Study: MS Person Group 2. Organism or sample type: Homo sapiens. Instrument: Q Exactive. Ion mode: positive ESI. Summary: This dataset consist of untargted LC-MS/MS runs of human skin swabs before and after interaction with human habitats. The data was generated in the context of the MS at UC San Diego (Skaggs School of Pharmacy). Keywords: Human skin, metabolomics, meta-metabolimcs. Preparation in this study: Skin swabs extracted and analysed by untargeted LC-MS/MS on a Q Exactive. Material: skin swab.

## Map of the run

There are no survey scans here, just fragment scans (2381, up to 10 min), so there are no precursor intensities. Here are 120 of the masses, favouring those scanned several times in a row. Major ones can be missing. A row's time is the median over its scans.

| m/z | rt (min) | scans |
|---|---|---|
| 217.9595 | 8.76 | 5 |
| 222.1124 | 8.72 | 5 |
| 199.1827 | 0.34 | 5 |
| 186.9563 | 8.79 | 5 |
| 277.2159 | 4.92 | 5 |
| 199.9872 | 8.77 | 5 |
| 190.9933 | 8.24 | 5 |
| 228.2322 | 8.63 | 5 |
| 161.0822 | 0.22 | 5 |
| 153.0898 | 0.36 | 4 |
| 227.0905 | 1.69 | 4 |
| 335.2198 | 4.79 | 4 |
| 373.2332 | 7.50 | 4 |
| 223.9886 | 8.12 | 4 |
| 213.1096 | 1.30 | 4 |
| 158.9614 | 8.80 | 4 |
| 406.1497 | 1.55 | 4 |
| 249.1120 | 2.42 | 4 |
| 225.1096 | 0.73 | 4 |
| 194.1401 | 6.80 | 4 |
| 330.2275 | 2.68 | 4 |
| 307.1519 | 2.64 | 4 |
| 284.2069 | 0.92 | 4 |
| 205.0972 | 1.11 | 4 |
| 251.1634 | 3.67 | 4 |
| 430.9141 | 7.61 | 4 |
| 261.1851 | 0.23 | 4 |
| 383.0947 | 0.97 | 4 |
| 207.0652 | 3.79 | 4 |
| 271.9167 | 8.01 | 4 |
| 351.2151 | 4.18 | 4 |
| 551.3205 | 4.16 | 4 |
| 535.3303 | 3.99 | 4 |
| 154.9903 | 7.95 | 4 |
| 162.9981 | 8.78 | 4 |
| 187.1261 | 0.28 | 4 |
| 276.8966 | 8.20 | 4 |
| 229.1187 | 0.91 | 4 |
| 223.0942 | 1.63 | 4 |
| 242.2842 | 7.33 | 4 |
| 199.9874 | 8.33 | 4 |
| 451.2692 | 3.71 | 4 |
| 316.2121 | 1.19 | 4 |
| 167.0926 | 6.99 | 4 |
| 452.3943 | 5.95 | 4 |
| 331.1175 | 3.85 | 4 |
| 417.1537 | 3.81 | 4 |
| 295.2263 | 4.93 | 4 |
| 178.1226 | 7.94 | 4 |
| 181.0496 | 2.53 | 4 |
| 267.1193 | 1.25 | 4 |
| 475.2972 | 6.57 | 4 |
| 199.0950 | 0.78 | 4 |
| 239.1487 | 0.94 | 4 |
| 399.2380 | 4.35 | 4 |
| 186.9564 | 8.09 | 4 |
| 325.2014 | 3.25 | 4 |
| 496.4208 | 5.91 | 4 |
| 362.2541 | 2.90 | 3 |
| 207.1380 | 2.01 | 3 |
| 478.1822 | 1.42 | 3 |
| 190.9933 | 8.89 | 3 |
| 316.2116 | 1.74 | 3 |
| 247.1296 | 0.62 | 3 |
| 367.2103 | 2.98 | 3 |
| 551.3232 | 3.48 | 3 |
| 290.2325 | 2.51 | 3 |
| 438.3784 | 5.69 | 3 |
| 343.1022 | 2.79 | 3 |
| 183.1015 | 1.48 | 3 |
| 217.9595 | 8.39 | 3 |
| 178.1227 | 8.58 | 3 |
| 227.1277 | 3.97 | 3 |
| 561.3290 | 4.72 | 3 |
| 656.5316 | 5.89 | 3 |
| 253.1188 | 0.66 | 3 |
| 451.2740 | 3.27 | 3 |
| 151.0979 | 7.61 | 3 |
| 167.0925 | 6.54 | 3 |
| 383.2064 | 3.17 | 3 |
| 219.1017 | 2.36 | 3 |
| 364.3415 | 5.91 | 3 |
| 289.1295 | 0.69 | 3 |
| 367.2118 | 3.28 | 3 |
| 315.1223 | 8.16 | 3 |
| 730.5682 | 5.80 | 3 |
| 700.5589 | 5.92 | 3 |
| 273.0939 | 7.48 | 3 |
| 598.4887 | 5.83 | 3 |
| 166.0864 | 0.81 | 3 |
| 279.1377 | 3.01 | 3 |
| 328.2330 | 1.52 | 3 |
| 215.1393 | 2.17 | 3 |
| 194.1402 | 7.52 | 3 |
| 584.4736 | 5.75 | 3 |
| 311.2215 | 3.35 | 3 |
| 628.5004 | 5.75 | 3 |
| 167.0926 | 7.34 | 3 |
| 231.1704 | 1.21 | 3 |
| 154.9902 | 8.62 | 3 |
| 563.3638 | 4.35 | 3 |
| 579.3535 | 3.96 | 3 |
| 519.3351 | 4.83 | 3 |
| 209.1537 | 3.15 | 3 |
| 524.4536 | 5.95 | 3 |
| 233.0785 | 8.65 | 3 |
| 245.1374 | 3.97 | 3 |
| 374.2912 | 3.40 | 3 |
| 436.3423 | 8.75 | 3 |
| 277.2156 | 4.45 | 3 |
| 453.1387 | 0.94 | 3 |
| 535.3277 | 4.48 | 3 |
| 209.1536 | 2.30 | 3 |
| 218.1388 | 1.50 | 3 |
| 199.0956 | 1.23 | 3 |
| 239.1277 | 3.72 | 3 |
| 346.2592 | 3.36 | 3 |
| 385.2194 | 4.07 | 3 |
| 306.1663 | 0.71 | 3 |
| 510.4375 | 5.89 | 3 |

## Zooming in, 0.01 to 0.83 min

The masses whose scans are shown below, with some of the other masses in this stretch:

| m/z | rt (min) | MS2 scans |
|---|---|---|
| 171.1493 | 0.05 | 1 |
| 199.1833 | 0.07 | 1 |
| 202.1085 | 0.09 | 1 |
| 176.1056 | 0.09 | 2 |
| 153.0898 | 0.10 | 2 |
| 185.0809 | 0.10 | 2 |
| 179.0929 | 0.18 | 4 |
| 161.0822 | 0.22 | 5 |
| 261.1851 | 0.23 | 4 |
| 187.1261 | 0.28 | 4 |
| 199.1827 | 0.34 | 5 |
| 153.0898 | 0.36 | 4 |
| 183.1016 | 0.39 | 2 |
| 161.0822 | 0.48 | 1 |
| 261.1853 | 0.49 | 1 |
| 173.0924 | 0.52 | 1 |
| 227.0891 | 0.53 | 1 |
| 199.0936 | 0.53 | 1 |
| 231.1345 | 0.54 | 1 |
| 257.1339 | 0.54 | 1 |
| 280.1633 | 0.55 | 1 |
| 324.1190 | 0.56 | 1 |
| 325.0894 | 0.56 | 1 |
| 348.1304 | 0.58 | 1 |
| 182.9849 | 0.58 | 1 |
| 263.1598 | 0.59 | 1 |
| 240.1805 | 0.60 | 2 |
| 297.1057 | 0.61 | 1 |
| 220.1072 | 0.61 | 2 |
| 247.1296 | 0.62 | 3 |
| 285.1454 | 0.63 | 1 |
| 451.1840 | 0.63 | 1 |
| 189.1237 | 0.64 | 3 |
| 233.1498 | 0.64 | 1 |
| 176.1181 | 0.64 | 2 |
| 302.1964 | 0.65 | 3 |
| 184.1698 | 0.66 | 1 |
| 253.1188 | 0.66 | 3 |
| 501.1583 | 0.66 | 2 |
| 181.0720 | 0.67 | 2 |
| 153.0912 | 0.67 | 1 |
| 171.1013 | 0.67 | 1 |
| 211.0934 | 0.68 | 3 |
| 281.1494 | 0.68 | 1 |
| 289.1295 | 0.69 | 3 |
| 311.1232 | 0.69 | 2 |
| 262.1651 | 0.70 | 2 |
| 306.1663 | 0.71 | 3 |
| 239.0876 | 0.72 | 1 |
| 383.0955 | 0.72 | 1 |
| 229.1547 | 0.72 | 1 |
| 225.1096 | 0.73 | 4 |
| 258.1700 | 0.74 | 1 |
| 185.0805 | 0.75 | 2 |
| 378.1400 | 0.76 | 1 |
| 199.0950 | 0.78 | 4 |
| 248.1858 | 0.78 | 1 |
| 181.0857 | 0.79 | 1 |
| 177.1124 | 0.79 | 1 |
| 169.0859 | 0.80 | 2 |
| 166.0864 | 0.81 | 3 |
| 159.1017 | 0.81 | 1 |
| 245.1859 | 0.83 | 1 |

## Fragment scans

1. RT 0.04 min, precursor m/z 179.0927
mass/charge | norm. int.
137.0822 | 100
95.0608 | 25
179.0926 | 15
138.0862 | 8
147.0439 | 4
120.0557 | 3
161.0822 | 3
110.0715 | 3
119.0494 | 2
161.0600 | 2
Composition C8H11N4O+; not identified further.
Peak assignments: 95.0608: C5H7N2+ loss of C3H4N2O; 137.0822: C6H9N4+ loss of C2H2O; 179.0926: C8H11N4O+ precursor

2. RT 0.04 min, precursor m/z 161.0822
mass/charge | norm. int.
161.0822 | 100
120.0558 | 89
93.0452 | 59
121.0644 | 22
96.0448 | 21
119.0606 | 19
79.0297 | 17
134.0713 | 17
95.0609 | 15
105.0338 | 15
Composition C8H9N4+; not identified further.
Peak assignments: 79.0297: C4H3N2+ loss of C4H6N2; 93.0452: C5H5N2+ loss of C3H4N2; 95.0609: C5H7N2+ loss of C3H2N2; 119.0606: C7H7N2+ loss of CH2N2; 120.0558: C6H6N3+ loss of C2H3N; 121.0644: C6H7N3+•; 134.0713: C7H8N3+ loss of HCN; 161.0822: C8H9N4+ precursor

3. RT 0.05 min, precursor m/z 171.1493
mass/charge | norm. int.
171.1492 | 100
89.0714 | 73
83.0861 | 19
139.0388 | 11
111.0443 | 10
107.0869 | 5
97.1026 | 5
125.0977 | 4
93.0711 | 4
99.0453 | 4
Likely formula C9H18N2O ([M+H]+, ion C9H19N2O+).
Peak assignments: 83.0861: C6H11+ loss of C3H8N2O; 89.0714: C3H9N2O+ loss of C6H10; 171.1492: C9H19N2O+ precursor
Structure candidates for C9H18N2O [M+H]+, most likely first: 3-Cyclohexyl-1,1-dimethylurea, CN(C)C(=O)NC1CCCCC1: 0.25; 1-Cyclohexyl-3-ethylurea, CCNC(=O)NC1CCCCC1: 0.05; none of these: 0.70

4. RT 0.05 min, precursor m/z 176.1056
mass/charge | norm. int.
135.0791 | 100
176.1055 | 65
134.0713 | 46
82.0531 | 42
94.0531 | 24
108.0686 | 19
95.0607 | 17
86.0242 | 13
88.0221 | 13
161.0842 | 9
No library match. No formula scored well. Fragments with one fitting formula: 134.0713 C7H8N3+.

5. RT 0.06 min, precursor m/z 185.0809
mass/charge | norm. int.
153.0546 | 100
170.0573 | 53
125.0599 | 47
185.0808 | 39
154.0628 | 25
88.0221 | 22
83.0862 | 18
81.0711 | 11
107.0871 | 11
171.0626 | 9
Likely formula C9H12O4 ([M+H]+, ion C9H13O4+).
Peak assignments: 83.0862: C6H11+; 125.0599: C7H9O2+ loss of C2H4O2; 153.0546: C8H9O3+ loss of CH4O; 154.0628: C8H10O3+•; 170.0573: C8H10O4+•; 185.0808: C9H13O4+ precursor

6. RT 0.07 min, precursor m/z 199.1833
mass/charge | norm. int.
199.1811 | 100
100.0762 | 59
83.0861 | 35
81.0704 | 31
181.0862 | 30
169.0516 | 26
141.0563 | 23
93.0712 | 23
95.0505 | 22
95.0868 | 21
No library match. No formula scored well.

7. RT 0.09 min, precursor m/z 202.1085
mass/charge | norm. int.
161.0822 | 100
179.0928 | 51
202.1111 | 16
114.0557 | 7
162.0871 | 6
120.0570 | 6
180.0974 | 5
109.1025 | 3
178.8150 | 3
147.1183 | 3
Composition C10H12N5+; not identified further.
Peak assignments: 161.0822: C8H9N4+ loss of C2H3N; 202.1111: C10H12N5+ precursor

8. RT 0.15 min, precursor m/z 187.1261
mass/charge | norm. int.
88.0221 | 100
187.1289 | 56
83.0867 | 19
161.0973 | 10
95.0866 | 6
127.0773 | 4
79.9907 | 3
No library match. Ranked ion formulas (unconfirmed): C9H19N2S+ 0.21.

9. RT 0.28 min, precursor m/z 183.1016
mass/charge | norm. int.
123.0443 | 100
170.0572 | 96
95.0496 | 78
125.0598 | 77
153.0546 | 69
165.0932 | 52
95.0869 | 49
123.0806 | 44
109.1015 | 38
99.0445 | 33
Likely formula C10H14O3 ([M+H]+, ion C10H15O3+).
Peak assignments: 95.0496: C6H7O+ loss of C4H8O2; 99.0445: C5H7O2+ loss of C5H8O; 109.1015: C8H13+ loss of C2H2O3; 123.0443: C7H7O2+ loss of C3H8O; 125.0598: C7H9O2+ loss of C3H6O; 153.0546: C8H9O3+ loss of C2H6

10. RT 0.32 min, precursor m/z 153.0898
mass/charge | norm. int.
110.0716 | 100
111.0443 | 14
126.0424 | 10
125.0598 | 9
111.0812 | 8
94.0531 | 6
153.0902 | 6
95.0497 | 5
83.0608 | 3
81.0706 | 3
Likely formula C9H12O2 ([M+H]+, ion C9H13O2+).

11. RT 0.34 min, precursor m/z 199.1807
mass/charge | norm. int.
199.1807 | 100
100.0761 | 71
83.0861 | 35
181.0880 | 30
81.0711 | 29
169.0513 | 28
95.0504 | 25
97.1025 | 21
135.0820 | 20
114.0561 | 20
Tentative composition C11H23N2O+. This ion alone may not settle the call.

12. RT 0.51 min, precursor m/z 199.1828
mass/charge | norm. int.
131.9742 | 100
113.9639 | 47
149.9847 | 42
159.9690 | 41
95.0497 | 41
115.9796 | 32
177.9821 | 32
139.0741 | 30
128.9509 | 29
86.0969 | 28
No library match. No formula scored well. Fragments with one fitting formula: 86.0969 C5H12N+. Often a marker: 86.0969 (leucine or isoleucine immonium); isomers are possible.

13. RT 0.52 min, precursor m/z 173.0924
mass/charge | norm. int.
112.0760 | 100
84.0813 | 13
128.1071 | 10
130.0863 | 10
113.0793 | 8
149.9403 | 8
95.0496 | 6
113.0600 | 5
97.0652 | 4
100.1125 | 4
Likely formula C7H12N2O3 ([M+H]+, ion C7H13N2O3+).
Peak assignments: 84.0813: C5H10N+ loss of C2H3NO3; 95.0496: C6H7O+ loss of CH6N2O2; 97.0652: C6H9O+ loss of CH4N2O2; 112.0760: C6H10NO+ loss of CH3NO2; 113.0600: C6H9O2+ loss of CH4N2O; 130.0863: C6H12NO2+ loss of HNCO

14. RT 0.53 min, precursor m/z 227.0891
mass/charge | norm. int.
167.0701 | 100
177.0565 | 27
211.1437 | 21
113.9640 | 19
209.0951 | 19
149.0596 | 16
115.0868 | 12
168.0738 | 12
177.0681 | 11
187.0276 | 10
Likely formula C11H14O5 ([M+H]+, ion C11H15O5+). Much of the strong signal is not assigned to this ion.

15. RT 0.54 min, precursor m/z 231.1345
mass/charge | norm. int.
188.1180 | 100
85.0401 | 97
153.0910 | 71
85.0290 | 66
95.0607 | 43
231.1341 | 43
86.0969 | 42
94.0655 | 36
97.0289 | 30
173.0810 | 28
Tentative composition C10H19N2O4+.
Peak assignments: 85.0290: C4H5O2+; 85.0401: C3H5N2O+; 86.0969: C5H12N+; 94.0655: C6H8N+; 95.0607: C5H7N2+; 97.0289: C5H5O2+; 153.0910: C9H13O2+ loss of CH6N2O2; 173.0810: C8H13O4+ loss of C2H6N2; 231.1341: C10H19N2O4+ precursor

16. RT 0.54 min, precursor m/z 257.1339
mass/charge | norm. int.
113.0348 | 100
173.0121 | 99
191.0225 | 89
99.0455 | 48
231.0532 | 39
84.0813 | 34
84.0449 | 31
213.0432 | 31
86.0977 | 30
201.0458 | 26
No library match. No formula scored well. Fragments with one fitting formula: 113.0348 C4H5N2O2+, 84.0813 C5H10N+, 84.0449 C4H6NO+. Often a marker: 84.0813 (lysine or pipecolate immonium), 84.0449 (glutamate or glutamine fragment); isomers are possible.

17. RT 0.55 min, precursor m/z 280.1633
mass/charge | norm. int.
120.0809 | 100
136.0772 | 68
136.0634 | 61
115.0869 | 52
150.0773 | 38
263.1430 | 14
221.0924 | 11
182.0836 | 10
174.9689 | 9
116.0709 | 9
Likely formula C14H21N3O3 ([M+H]+, ion C14H22N3O3+).
Peak assignments: 115.0869: C5H11N2O+; 116.0709: C5H10NO2+; 120.0809: C8H10N+; 136.0634: C7H8N2O+•; 221.0924: C11H13N2O3+ loss of C3H9N

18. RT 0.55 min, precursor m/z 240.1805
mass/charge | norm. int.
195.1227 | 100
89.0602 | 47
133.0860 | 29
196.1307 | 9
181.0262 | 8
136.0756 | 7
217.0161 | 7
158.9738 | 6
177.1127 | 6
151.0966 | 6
Tentative composition C10H26NO5+. The call may need more than this one scan.
Peak assignments: 89.0602: C4H9O2+; 151.0966: C6H15O4+ loss of C4H11NO; 177.1127: C8H17O4+; 195.1227: C8H19O5+ loss of C2H7N
Structure candidates for C10H22O5 [M+NH4]+, most likely first: 3,6,9,12-Tetraoxatetradecan-1-ol, CCOCCOCCOCCOCCO: 0.54; none of these: 0.46

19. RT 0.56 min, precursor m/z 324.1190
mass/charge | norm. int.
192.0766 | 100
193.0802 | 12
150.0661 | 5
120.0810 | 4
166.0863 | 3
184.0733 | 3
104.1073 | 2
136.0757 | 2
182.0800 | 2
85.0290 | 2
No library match. Ranked ion formulas (unconfirmed): C14H18N3O6+ 0.83. Top candidate: [M+H]+ of C14H17N3O6. Under C14H18N3O6+: assigned ions: 192.0766 C9H10N3O2+, 150.0661 C7H8N3O+, 120.0810 C8H10N+. Neutral losses: C5H8O4 to 192.0766.

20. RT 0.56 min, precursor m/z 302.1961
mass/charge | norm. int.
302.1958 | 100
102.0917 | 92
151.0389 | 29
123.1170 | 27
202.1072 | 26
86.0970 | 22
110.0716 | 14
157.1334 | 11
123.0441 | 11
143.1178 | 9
Tentative composition C15H28NO5+.
Peak assignments: 86.0970: C5H12N+; 102.0917: C5H12NO+; 123.0441: C7H7O2+; 123.1170: C9H15+; 151.0389: C8H7O3+; 202.1072: C9H16NO4+; 302.1958: C15H28NO5+ precursor
Structure candidates for C15H27NO5 [M+H]+, most likely first: CC1(C)CC(O)CC(C)(C)N1CCOC(=O)CCC(=O)O: 0.41; CC1(C)CC(OC(=O)CCC(=O)O)CC(C)(C)N1CCO: 0.08; none of these: 0.51

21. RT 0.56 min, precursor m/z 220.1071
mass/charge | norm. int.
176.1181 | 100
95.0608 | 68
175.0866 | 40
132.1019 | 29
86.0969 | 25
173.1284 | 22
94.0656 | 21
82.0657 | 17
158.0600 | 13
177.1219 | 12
Likely formula C11H13N3O2 ([M+H]+, ion C11H14N3O2+).
Peak assignments: 82.0657: C5H8N+; 94.0656: C6H8N+; 95.0608: C5H7N2+; 158.0600: C10H8NO+ loss of CH6N2O; 175.0866: C10H11N2O+ loss of CH3NO; 176.1181: C10H14N3+ loss of CO2

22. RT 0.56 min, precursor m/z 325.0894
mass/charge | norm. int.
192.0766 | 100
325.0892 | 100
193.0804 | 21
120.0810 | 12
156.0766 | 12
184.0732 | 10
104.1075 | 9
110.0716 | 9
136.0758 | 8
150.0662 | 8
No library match. No formula scored well. Fragments with one fitting formula: 156.0766 C6H10N3O2+, 136.0758 C8H10NO+, 120.0810 C8H10N+, 110.0716 C5H8N3+, 104.1075 C5H14NO+.

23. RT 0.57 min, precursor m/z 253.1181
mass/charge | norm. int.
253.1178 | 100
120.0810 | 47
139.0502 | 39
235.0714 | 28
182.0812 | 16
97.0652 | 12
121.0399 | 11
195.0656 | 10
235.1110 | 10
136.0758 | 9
Likely formula C12H16N2O4 ([M+H]+, ion C12H17N2O4+). This scan alone may not settle the call.
Peak assignments: 97.0652: C6H9O+; 120.0810: C8H10N+; 121.0399: C6H5N2O+; 136.0758: C8H10NO+; 139.0502: C6H7N2O2+; 182.0812: C9H12NO3+ loss of C3H5NO; 195.0656: C10H11O4+ loss of C2H6N2; 253.1178: C12H17N2O4+ precursor

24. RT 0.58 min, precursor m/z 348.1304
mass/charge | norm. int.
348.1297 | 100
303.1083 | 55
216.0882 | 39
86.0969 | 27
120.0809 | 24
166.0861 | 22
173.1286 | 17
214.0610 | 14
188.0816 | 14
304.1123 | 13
Tentatively Kinetin Riboside, OCC1OC(n2cnc3c(NCc4ccco4)ncnc32)C(O)C1O (C15H17N5O5, [M+H]+).
Peak assignments: 86.0969: C5H12N+; 120.0809: C8H10N+; 166.0861: C9H12NO2+; 188.0816: C10H10N3O+; 214.0610: C11H8N3O2+; 216.0882: C10H10N5O+; 303.1083: C14H15N4O4+ loss of CH3NO; 348.1297: C15H18N5O5+ precursor
Structure candidates for C15H17N5O5 [M+H]+, most likely first: Kinetin Riboside, OCC1OC(n2cnc3c(NCc4ccco4)ncnc32)C(O)C1O: 0.53; none of these: 0.47

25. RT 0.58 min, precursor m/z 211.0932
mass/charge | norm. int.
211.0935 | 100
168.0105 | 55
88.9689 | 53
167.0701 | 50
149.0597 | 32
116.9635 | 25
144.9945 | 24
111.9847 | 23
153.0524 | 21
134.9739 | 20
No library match. No formula scored well.

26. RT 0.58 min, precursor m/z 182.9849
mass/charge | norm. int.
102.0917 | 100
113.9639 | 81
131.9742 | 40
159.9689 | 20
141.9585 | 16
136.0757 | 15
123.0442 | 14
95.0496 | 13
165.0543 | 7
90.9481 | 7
Likely iron adduct ion: FeC5H7N2O2+.

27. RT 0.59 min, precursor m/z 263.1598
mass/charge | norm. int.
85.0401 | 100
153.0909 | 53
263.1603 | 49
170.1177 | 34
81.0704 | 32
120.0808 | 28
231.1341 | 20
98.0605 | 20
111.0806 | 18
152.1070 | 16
Level 4: C11H23N2O5+.
Peak assignments: 81.0704: C6H9+; 85.0401: C3H5N2O+; 98.0605: C5H8NO+; 111.0806: C7H11O+; 120.0808: C8H10N+; 152.1070: C9H14NO+; 153.0909: C9H13O2+; 170.1177: C9H16NO2+ loss of C2H7NO3; 231.1341: C10H19N2O4+ loss of CH4O; 263.1603: C11H23N2O5+ precursor

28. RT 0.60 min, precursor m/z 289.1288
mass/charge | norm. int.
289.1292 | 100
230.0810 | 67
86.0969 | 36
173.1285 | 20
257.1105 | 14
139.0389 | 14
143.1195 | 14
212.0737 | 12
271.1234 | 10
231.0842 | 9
Tentative composition C14H17N4O3+. This scan alone may not settle the call.
Peak assignments: 86.0969: C5H12N+; 139.0389: C7H7O3+; 230.0810: C13H12NO3+ loss of CH5N3; 289.1292: C14H17N4O3+ precursor

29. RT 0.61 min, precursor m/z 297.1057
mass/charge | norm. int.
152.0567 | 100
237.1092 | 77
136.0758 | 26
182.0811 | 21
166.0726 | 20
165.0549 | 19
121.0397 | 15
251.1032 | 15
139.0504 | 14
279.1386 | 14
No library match. No formula scored well. Fragments with one fitting formula: 166.0726 C6H8N5O+, 139.0504 C6H7N2O2+, 136.0758 C8H10NO+. Often a marker: 136.0758 (tyrosine immonium); isomers are possible.

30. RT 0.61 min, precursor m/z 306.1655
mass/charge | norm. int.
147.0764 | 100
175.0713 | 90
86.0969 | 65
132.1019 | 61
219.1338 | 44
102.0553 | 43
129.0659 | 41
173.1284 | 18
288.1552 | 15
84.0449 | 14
Likely formula C12H23N3O6 ([M+H]+, ion C12H24N3O6+).
Peak assignments: 84.0449: C4H6NO+; 86.0969: C5H12N+; 102.0553: C4H8NO2+; 129.0659: C5H9N2O2+; 132.1019: C6H14NO2+; 147.0764: C5H11N2O3+; 173.1284: C8H17N2O2+; 175.0713: C6H11N2O4+; 219.1338: C9H19N2O4+ loss of C3H5NO2; 288.1552: C12H22N3O5+ loss of H2O
Structure candidates for C12H23N3O6 [M+H]+, most likely first: Ser-Ser-Leu, CC(C)CC(NC(=O)C(CO)NC(=O)C(N)CO)C(=O)O: 0.49; Ser-Ser-Ile, CCC(C)C(NC(=O)C(CO)NC(=O)C(N)CO)C(=O)O: 0.10; none of these: 0.41

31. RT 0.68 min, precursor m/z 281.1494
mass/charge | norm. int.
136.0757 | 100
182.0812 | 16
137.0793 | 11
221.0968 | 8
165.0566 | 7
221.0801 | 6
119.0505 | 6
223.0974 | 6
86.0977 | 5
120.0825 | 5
Likely formula C14H20N2O4 ([M+H]+, ion C14H21N2O4+). Likely class: Carboxylic acids and derivatives.
Peak assignments: 136.0757: C8H10NO+; 182.0812: C9H12NO3+ loss of C5H9NO; 221.0801: C12H13O4+ loss of C2H8N2; 223.0974: C12H15O4+ loss of C2H6N2

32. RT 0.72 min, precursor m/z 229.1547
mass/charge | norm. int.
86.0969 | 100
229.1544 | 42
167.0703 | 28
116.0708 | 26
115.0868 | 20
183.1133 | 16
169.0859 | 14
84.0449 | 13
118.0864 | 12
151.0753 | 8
Likely formula C11H20N2O3 ([M+H]+, ion C11H21N2O3+). Likely class: Carboxylic acids and derivatives.
Peak assignments: 84.0449: C4H6NO+; 86.0969: C5H12N+; 115.0868: C5H11N2O+; 116.0708: C5H10NO2+; 118.0864: C5H12NO2+; 151.0753: C9H11O2+; 169.0859: C9H13O3+ loss of C2H8N2; 183.1133: C9H15N2O2+ loss of C2H6O; 229.1544: C11H21N2O3+ precursor
Structure candidates for C11H20N2O3 [M+H]+, most likely first: Leucylproline, CC(C)CC(N)C(=O)N1CCCC1C(=O)O: 0.09; H-Ile-Pro-OH, CCC(C)C(N)C(=O)N1CCCC1C(=O)O: 0.03; none of these: 0.88

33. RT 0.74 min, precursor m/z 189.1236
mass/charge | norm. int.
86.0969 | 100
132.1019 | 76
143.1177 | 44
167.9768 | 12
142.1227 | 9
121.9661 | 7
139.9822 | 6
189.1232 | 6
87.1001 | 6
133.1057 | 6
Likely formula C8H16N2O3 ([M+H]+, ion C8H17N2O3+).
Peak assignments: 86.0969: C5H12N+; 132.1019: C6H14NO2+ loss of C2H3NO; 143.1177: C7H15N2O+ loss of CH2O2; 189.1232: C8H17N2O3+ precursor
Structure candidates for C8H16N2O3 [M+H]+, most likely first: Gly-Leu, CC(C)CC(NC(=O)CN)C(=O)O: 0.35; Gly-Ile, CCC(C)C(NC(=O)CN)C(=O)O: 0.08; none of these: 0.57

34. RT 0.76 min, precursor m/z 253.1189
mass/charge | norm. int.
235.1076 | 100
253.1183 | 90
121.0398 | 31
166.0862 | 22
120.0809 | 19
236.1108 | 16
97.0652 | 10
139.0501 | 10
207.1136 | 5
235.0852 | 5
Likely formula C12H16N2O4 ([M+H]+, ion C12H17N2O4+).
Peak assignments: 97.0652: C6H9O+; 120.0809: C8H10N+; 121.0398: C6H5N2O+; 139.0501: C6H7N2O2+; 166.0862: C9H12NO2+ loss of C3H5NO2; 207.1136: C11H15N2O2+ loss of CH2O2; 235.1076: C12H15N2O3+ loss of H2O; 253.1183: C12H17N2O4+ precursor

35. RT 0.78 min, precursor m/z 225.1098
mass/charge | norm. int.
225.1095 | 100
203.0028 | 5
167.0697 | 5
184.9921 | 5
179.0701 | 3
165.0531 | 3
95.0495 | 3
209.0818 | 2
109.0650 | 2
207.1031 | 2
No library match. No formula scored well.

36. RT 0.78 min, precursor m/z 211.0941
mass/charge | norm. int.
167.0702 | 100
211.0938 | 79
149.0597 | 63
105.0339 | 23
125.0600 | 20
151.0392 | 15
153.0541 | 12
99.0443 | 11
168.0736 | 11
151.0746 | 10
Tentative composition C9H16NaO4+. This ion alone may not settle the call.

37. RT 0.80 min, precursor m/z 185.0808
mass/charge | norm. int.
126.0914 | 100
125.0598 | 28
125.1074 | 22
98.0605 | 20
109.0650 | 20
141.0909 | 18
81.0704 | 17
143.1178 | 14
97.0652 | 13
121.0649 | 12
Composition C9H13O4+; not identified further.

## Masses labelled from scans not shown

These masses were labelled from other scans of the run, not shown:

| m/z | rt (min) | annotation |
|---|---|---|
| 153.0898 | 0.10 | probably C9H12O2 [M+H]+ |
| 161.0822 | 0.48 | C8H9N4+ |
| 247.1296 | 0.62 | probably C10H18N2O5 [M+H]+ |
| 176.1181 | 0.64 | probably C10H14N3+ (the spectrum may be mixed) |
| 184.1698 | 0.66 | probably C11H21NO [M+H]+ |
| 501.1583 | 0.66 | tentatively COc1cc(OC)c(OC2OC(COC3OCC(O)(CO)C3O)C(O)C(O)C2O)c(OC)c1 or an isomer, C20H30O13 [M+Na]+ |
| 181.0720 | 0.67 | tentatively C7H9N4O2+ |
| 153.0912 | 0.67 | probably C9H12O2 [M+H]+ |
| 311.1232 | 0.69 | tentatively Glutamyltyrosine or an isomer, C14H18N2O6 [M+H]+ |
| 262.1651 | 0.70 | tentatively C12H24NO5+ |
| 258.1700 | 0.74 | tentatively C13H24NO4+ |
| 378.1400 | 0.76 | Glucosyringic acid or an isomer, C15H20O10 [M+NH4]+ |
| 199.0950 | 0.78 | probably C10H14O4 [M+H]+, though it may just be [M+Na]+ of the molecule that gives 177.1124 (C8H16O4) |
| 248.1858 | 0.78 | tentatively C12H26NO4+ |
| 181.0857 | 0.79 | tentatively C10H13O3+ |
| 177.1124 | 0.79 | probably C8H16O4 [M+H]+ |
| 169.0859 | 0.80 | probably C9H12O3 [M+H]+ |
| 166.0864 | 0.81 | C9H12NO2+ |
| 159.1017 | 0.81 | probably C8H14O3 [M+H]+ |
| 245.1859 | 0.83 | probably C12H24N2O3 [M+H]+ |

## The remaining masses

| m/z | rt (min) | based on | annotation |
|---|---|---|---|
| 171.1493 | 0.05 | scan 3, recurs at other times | probably C9H18N2O [M+H]+ (perhaps background, or a peak's tail) |
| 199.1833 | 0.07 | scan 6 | unassigned |
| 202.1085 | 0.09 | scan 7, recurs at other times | C10H12N5+ (perhaps background, or a peak's tail) |
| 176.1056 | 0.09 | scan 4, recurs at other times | unassigned (perhaps background, or a peak's tail) |
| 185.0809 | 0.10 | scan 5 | probably C9H12O4 [M+H]+ |
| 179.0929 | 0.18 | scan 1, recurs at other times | C8H11N4O+ (perhaps background, or a peak's tail) |
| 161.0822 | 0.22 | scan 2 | C8H9N4+ |
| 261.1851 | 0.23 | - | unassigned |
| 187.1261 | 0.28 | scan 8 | unassigned |
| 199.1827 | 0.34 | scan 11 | tentatively C11H23N2O+ |
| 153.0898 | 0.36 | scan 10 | probably C9H12O2 [M+H]+ |
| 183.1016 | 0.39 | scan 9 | probably C10H14O3 [M+H]+ |
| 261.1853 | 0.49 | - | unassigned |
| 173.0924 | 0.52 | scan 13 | probably C7H12N2O3 [M+H]+ |
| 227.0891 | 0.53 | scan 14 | probably C11H14O5 [M+H]+ (the spectrum may be mixed) |
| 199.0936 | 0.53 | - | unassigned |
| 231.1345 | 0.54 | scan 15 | tentatively C10H19N2O4+ |
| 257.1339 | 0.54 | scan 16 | unassigned |
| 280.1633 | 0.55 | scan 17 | probably C14H21N3O3 [M+H]+ |
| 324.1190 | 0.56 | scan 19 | unassigned |
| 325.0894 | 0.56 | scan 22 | unassigned |
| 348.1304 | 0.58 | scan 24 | tentatively Kinetin Riboside, C15H17N5O5 [M+H]+ |
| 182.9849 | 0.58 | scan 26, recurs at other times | probably an iron adduct ion (perhaps background, or a peak's tail) |
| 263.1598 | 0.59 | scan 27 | C11H23N2O5+ |
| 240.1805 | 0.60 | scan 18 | tentatively C10H26NO5+ |
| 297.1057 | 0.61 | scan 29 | unassigned |
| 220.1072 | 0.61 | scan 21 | probably C11H13N3O2 [M+H]+ |
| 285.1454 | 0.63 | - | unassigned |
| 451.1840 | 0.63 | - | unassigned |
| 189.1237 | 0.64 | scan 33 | probably C8H16N2O3 [M+H]+ |
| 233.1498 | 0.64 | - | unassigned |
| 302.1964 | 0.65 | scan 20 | tentatively C15H28NO5+ |
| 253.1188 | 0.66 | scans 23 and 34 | probably C12H16N2O4 [M+H]+ |
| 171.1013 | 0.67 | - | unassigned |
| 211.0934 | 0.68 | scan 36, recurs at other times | tentatively C9H16NaO4+ (perhaps background, or a peak's tail) |
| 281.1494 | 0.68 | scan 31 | probably C14H20N2O4 [M+H]+ |
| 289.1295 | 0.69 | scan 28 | tentatively C14H17N4O3+ |
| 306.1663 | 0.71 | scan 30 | probably C12H23N3O6 [M+H]+ |
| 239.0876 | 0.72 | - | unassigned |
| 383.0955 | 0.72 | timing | probably [M+Na]+ of the molecule that gives 378.1400 (Glucosyringic acid or an isomer) |
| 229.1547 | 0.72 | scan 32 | probably C11H20N2O3 [M+H]+ |
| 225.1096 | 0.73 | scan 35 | unassigned |
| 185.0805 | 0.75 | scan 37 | probably C9H13O4+ |

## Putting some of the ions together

- At 0.76 min, 2 masses probably come from one molecule, Glucosyringic acid or an isomer (C15H20O10): 378.1400 [M+NH4]+ and 383.0955 [M+Na]+.